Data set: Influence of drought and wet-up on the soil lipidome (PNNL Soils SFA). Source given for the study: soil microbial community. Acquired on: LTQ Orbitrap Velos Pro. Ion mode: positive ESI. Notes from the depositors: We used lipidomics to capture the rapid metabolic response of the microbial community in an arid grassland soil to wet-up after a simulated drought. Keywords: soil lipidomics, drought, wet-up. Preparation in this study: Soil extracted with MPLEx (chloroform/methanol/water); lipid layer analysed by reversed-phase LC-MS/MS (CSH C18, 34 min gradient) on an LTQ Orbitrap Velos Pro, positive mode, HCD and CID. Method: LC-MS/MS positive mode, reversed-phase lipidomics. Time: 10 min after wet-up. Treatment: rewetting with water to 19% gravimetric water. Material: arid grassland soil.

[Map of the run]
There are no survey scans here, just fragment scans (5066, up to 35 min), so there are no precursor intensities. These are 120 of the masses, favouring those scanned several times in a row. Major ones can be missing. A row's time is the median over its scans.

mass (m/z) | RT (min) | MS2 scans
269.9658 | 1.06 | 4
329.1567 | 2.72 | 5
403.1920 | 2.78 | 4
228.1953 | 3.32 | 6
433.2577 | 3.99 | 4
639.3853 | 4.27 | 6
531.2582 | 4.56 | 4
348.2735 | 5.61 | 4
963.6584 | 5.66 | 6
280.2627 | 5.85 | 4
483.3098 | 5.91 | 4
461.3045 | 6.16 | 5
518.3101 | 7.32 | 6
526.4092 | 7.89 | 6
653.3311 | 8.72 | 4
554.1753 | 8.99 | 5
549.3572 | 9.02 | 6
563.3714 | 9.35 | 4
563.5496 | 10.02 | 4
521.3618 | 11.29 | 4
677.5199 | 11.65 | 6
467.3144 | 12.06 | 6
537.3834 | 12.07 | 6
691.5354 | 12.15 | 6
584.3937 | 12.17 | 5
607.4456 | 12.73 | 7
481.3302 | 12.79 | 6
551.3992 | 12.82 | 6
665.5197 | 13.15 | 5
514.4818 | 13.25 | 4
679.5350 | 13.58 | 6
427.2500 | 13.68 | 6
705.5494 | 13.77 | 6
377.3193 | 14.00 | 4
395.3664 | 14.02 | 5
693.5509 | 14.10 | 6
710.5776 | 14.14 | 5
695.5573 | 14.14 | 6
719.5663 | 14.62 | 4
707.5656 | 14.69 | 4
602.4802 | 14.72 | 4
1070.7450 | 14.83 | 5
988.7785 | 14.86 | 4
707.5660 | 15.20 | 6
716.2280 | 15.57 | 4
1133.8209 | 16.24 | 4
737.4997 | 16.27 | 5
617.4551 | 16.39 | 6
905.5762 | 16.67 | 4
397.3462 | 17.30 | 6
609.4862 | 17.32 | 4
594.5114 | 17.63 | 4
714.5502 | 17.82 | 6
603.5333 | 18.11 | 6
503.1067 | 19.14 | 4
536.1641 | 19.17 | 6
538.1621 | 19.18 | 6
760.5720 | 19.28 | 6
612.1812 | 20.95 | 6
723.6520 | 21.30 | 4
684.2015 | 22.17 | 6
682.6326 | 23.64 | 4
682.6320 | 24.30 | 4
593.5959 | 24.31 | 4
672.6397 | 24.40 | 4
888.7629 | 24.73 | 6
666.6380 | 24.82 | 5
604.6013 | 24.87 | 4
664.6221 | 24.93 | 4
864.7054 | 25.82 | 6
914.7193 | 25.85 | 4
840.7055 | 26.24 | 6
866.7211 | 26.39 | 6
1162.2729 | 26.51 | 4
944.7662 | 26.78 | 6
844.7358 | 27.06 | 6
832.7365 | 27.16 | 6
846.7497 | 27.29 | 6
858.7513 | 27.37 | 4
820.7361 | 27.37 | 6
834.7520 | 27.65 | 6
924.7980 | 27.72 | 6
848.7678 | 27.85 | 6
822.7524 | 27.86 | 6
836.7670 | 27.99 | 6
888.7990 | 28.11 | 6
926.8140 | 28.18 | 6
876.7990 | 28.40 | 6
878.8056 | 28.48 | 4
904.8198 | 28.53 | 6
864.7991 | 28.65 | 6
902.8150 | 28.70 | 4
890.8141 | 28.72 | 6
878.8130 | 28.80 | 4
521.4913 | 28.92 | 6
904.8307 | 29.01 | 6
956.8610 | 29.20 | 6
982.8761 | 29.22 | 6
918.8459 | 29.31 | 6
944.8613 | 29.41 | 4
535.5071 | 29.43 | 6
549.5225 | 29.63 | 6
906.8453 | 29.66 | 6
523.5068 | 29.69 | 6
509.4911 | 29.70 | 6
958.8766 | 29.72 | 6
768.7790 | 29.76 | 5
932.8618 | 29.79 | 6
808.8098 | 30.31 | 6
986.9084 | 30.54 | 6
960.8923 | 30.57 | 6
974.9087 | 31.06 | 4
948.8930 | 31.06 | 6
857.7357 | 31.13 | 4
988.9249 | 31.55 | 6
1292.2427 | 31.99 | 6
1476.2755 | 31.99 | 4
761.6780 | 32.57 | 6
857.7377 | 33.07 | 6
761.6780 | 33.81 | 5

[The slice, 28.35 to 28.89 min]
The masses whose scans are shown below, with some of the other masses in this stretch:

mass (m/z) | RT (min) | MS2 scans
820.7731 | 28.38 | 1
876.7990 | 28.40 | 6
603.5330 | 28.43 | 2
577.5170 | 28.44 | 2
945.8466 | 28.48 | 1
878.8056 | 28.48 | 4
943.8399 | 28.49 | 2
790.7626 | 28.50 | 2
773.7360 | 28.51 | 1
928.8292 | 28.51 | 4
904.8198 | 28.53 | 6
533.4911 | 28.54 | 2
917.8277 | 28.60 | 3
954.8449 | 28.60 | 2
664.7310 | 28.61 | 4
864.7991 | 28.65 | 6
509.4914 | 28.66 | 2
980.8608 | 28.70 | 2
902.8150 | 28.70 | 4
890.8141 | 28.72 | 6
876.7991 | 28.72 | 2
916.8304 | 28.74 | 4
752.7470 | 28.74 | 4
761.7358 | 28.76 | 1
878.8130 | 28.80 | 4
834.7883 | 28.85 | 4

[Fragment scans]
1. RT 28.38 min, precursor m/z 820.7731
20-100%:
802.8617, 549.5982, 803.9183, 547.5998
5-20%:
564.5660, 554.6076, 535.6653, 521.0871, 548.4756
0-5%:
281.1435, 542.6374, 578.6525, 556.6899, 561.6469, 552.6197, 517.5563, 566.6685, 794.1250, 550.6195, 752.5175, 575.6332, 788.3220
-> Ion formula probably C52H102NO5+.

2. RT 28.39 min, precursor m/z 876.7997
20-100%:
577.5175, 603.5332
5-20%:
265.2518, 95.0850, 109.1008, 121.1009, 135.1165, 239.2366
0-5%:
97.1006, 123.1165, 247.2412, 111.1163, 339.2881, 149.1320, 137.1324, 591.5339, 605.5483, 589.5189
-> [M+NH4]+ of TG 52:2, C55H102O6 (rule-based lipid annotation).
Peaks:
95.0850 C7H11+
97.1006 C7H13+
109.1008 C8H13+
121.1009 C9H13+
123.1165 C9H15+
135.1165 C10H15+
239.2366 C16H31O+
265.2518 C18H33O+
577.5175 C37H69O4+
603.5332 C39H71O4+

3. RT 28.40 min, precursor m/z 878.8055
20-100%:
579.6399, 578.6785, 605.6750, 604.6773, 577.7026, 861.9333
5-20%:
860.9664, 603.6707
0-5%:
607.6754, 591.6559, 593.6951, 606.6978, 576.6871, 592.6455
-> Composition C55H106NO6+; not identified further. What was isolated is the M+2 isotope of that ion.

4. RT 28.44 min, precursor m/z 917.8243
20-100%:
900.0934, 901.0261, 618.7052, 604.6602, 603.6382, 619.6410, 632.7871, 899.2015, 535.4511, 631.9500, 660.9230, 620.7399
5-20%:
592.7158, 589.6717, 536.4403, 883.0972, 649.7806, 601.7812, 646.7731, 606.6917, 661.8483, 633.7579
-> Ion formula probably C57H109N2O6+. Another ion of the same compound would help confirm this.

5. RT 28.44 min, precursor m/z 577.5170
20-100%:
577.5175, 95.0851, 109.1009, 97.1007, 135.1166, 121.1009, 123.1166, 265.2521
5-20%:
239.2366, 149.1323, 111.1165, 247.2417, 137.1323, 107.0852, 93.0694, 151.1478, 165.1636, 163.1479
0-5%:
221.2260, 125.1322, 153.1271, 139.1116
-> Composition C37H69O4+; not identified further. Estimated probability 1.00. Likely class: Glycerolipids.
Peaks:
93.0694 C7H9+
95.0851 C7H11+
97.1007 C7H13+
107.0852 C8H11+
109.1009 C8H13+
111.1165 C8H15+
121.1009 C9H13+
123.1166 C9H15+
125.1322 C9H17+
135.1166 C10H15+
137.1323 C10H17+
139.1116 C9H15O+
149.1323 C11H17+
151.1478 C11H19+
153.1271 C10H17O+
163.1479 C12H19+
165.1636 C12H21+
221.2260 C16H29+
239.2366 C16H31O+
247.2417 C18H31+
265.2521 C18H33O+
577.5175 C37H69O4+ precursor

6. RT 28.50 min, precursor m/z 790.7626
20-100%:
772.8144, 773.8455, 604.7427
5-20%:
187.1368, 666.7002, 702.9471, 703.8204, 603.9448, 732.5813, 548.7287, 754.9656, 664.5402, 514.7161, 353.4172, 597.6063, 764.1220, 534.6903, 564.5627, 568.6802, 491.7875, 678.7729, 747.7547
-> Ion formula probably C51H100NO4+. A better scan would help confirm this.

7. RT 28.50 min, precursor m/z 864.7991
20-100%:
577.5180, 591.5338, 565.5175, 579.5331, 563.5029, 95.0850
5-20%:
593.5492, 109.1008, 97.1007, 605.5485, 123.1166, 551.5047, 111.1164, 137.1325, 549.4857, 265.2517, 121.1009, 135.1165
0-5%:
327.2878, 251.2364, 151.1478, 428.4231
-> Level 3: TG 51:1 | C54H102O6 | [M+NH4]+. Sum composition; the individual chains are not resolved.
Peaks:
95.0850 C7H11+
97.1007 C7H13+
109.1008 C8H13+
111.1164 C8H15+
121.1009 C9H13+
123.1166 C9H15+
135.1165 C10H15+
137.1325 C10H17+
251.2364 C17H31O+
265.2517 C18H33O+
327.2878 C20H39O3+
549.4857 C35H65O4+
563.5029 C36H67O4+
565.5175 C36H69O4+
577.5180 C37H69O4+
579.5331 C37H71O4+
591.5338 C38H71O4+
593.5492 C38H73O4+
605.5485 C39H73O4+

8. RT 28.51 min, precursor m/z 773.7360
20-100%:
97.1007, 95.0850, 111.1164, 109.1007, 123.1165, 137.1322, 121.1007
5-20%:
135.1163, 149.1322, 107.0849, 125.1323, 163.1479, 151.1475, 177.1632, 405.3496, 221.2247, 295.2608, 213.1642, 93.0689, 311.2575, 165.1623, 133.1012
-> Ion formula probably C51H97O4+. Estimated probability 0.68.
Peaks:
93.0689 C7H9+
95.0850 C7H11+
97.1007 C7H13+
107.0849 C8H11+
109.1007 C8H13+
111.1164 C8H15+
121.1007 C9H13+
123.1165 C9H15+
125.1323 C9H17+
133.1012 C10H13+
135.1163 C10H15+
137.1322 C10H17+
149.1322 C11H17+
151.1475 C11H19+
163.1479 C12H19+
177.1632 C13H21+
213.1642 C16H21+
311.2575 C19H35O3+
405.3496 C30H45+

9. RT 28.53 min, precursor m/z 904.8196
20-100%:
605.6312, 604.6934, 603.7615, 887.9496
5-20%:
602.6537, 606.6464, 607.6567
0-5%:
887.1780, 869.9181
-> Ion formula probably C57H108NO6+. What was isolated is the M+2 isotope of that ion.

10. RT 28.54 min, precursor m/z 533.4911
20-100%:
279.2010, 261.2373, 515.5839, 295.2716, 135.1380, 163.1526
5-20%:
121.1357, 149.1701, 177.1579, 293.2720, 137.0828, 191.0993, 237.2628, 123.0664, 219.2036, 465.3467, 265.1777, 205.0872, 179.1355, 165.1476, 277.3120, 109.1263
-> Ion formula probably C35H65O3+. A better scan would help confirm this. Much of the strong signal is not assigned to this ion.

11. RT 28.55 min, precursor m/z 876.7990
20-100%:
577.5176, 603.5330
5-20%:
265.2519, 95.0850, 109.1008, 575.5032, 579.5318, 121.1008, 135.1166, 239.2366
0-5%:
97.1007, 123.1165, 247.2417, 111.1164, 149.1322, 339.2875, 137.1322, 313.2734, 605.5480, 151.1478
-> Lipid: TG 52:2 (C55H102O6, [M+NH4]+).
Peaks:
95.0850 C7H11+
97.1007 C7H13+
109.1008 C8H13+
121.1008 C9H13+
123.1165 C9H15+
135.1166 C10H15+
239.2366 C16H31O+
247.2417 C18H31+
265.2519 C18H33O+
575.5032 C37H67O4+
577.5176 C37H69O4+
579.5318 C37H71O4+
603.5330 C39H71O4+

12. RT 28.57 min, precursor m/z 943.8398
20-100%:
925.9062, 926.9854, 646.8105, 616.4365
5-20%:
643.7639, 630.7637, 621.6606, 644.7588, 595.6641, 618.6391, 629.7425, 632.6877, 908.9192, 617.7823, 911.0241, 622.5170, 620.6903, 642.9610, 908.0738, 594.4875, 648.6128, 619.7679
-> Ion formula probably C59H111N2O6+. Another ion of the same compound would help confirm this.

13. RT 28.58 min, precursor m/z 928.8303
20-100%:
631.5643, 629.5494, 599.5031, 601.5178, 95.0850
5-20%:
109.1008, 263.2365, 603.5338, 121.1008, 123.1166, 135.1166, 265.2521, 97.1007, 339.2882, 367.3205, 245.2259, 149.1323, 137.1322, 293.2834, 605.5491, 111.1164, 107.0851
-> triacylglycerol; TG 56:4; C59H106O6; [M+NH4]+. Only the total of carbons and double bonds is known.
Peaks:
95.0850 C7H11+
97.1007 C7H13+
107.0851 C8H11+
109.1008 C8H13+
111.1164 C8H15+
121.1008 C9H13+
123.1166 C9H15+
135.1166 C10H15+
137.1322 C10H17+
149.1323 C11H17+
245.2259 C18H29+
263.2365 C18H31O+
265.2521 C18H33O+
293.2834 C20H37O+
339.2882 C21H39O3+
367.3205 C23H43O3+
599.5031 C39H67O4+
601.5178 C39H69O4+
603.5338 C39H71O4+
605.5491 C39H73O4+
629.5494 C41H73O4+
631.5643 C41H75O4+

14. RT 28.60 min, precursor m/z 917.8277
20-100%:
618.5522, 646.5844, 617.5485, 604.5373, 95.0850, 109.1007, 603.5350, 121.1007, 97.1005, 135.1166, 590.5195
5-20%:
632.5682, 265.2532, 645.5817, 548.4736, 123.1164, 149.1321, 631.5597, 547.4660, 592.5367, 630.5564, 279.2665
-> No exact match. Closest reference: TG 55:3 ([M+NH4]+ 916.8328), shifted by +0.9952 (+N -CH). That gives C57H105NO6 ([M+NH4]+). The formula is firmer than the structure.
Peaks:
95.0850 C7H11+
97.1005 C7H13+
109.1007 C8H13+
121.1007 C9H13+
123.1164 C9H15+
135.1166 C10H15+
149.1321 C11H17+
279.2665 C19H35O+
603.5350 C39H71O4+
617.5485 C40H73O4+
645.5817 C42H77O4+

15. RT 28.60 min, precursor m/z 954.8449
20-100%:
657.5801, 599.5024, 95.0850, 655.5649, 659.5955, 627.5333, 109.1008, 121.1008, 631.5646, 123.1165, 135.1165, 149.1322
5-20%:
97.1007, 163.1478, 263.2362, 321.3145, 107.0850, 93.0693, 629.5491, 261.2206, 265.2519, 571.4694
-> Composition C61H112NO6+; not identified further. Estimated probability 1.00. Likely class: Glycerolipids.
Peaks:
93.0693 C7H9+
95.0850 C7H11+
97.1007 C7H13+
107.0850 C8H11+
109.1008 C8H13+
121.1008 C9H13+
123.1165 C9H15+
135.1165 C10H15+
149.1322 C11H17+
163.1478 C12H19+
261.2206 C18H29O+
263.2362 C18H31O+
265.2519 C18H33O+
321.3145 C22H41O+
571.4694 C37H63O4+
599.5024 C39H67O4+
627.5333 C41H71O4+
629.5491 C41H73O4+
631.5646 C41H75O4+
655.5649 C43H75O4+
657.5801 C43H77O4+
659.5955 C43H79O4+

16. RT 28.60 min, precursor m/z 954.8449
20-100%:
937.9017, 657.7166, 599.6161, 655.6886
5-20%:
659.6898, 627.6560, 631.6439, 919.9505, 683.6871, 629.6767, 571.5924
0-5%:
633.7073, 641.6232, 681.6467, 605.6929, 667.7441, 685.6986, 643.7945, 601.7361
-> Ion formula probably C61H112NO6+.

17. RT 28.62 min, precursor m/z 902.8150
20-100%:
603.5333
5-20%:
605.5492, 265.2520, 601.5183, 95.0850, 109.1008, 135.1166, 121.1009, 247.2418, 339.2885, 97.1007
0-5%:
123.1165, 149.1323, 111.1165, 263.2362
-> Lipid: TG 54:3 (C57H104O6, [M+NH4]+). Sum composition; the individual chains are not resolved.
Peaks:
95.0850 C7H11+
97.1007 C7H13+
109.1008 C8H13+
121.1009 C9H13+
135.1166 C10H15+
247.2418 C18H31+
265.2520 C18H33O+
339.2885 C21H39O3+
601.5183 C39H69O4+
603.5333 C39H71O4+
605.5492 C39H73O4+

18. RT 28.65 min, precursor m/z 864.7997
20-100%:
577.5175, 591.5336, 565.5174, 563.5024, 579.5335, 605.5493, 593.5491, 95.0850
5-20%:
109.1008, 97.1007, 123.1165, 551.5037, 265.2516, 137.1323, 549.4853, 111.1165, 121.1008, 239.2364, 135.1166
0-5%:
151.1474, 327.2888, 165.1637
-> triacylglycerol; TG 51:1; C54H102O6; [M+NH4]+.
Peaks:
95.0850 C7H11+
97.1007 C7H13+
109.1008 C8H13+
111.1165 C8H15+
121.1008 C9H13+
123.1165 C9H15+
135.1166 C10H15+
137.1323 C10H17+
151.1474 C11H19+
239.2364 C16H31O+
265.2516 C18H33O+
549.4853 C35H65O4+
551.5037 C35H67O4+
563.5024 C36H67O4+
565.5174 C36H69O4+
577.5175 C37H69O4+
579.5335 C37H71O4+
591.5336 C38H71O4+
593.5491 C38H73O4+
605.5493 C39H73O4+

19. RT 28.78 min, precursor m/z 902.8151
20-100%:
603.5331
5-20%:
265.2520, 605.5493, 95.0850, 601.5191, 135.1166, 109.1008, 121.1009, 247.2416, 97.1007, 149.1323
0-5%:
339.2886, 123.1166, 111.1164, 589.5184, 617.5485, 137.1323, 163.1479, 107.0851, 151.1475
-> triacylglycerol; TG 54:3; C57H104O6; [M+NH4]+.
Peaks:
95.0850 C7H11+
97.1007 C7H13+
109.1008 C8H13+
111.1164 C8H15+
121.1009 C9H13+
123.1166 C9H15+
135.1166 C10H15+
149.1323 C11H17+
247.2416 C18H31+
265.2520 C18H33O+
339.2886 C21H39O3+
601.5191 C39H69O4+
603.5331 C39H71O4+
605.5493 C39H73O4+

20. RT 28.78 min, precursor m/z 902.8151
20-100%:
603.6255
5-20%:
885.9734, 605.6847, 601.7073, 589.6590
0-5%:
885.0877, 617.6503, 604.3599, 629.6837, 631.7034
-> Composition C57H108NO6+; not identified further.

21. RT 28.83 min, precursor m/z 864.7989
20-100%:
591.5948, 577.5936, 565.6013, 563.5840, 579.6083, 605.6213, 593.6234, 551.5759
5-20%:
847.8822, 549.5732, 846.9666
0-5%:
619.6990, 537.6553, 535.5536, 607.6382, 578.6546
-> Ion formula probably C54H106NO6+. A better scan would help confirm this.

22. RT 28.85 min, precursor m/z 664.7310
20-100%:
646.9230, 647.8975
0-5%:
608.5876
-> Reads as inorganic or metal-containing ion. A better scan would help confirm this. Estimated probability 0.78.

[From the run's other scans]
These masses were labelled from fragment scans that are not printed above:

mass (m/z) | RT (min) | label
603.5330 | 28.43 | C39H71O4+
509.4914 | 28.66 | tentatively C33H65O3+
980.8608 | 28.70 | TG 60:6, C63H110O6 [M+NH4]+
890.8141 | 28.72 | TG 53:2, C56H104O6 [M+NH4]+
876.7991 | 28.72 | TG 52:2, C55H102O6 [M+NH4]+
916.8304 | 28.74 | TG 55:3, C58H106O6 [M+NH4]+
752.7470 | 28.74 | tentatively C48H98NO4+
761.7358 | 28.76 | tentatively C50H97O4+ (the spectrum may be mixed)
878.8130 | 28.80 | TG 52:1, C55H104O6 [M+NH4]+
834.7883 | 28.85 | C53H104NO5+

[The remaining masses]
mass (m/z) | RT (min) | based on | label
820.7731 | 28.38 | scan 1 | tentatively C52H102NO5+
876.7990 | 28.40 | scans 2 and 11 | TG 52:2, C55H102O6 [M+NH4]+
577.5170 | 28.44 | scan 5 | C37H69O4+
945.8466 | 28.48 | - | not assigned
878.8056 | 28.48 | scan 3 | perhaps an isotope peak of C55H106NO6+
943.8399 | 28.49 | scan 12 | tentatively C59H111N2O6+
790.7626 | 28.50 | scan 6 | tentatively C51H100NO4+
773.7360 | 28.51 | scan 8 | tentatively C51H97O4+
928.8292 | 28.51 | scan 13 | TG 56:4, C59H106O6 [M+NH4]+
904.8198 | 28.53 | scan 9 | perhaps an isotope peak of C57H108NO6+
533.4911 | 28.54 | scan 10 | tentatively C35H65O3+ (the spectrum may be mixed)
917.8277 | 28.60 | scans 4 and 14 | probably C57H105NO6 [M+NH4]+
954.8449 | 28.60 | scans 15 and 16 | C61H112NO6+
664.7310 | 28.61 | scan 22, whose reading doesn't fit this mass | not assigned
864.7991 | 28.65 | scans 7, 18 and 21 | TG 51:1, C54H102O6 [M+NH4]+
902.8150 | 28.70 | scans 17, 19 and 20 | TG 54:3, C57H104O6 [M+NH4]+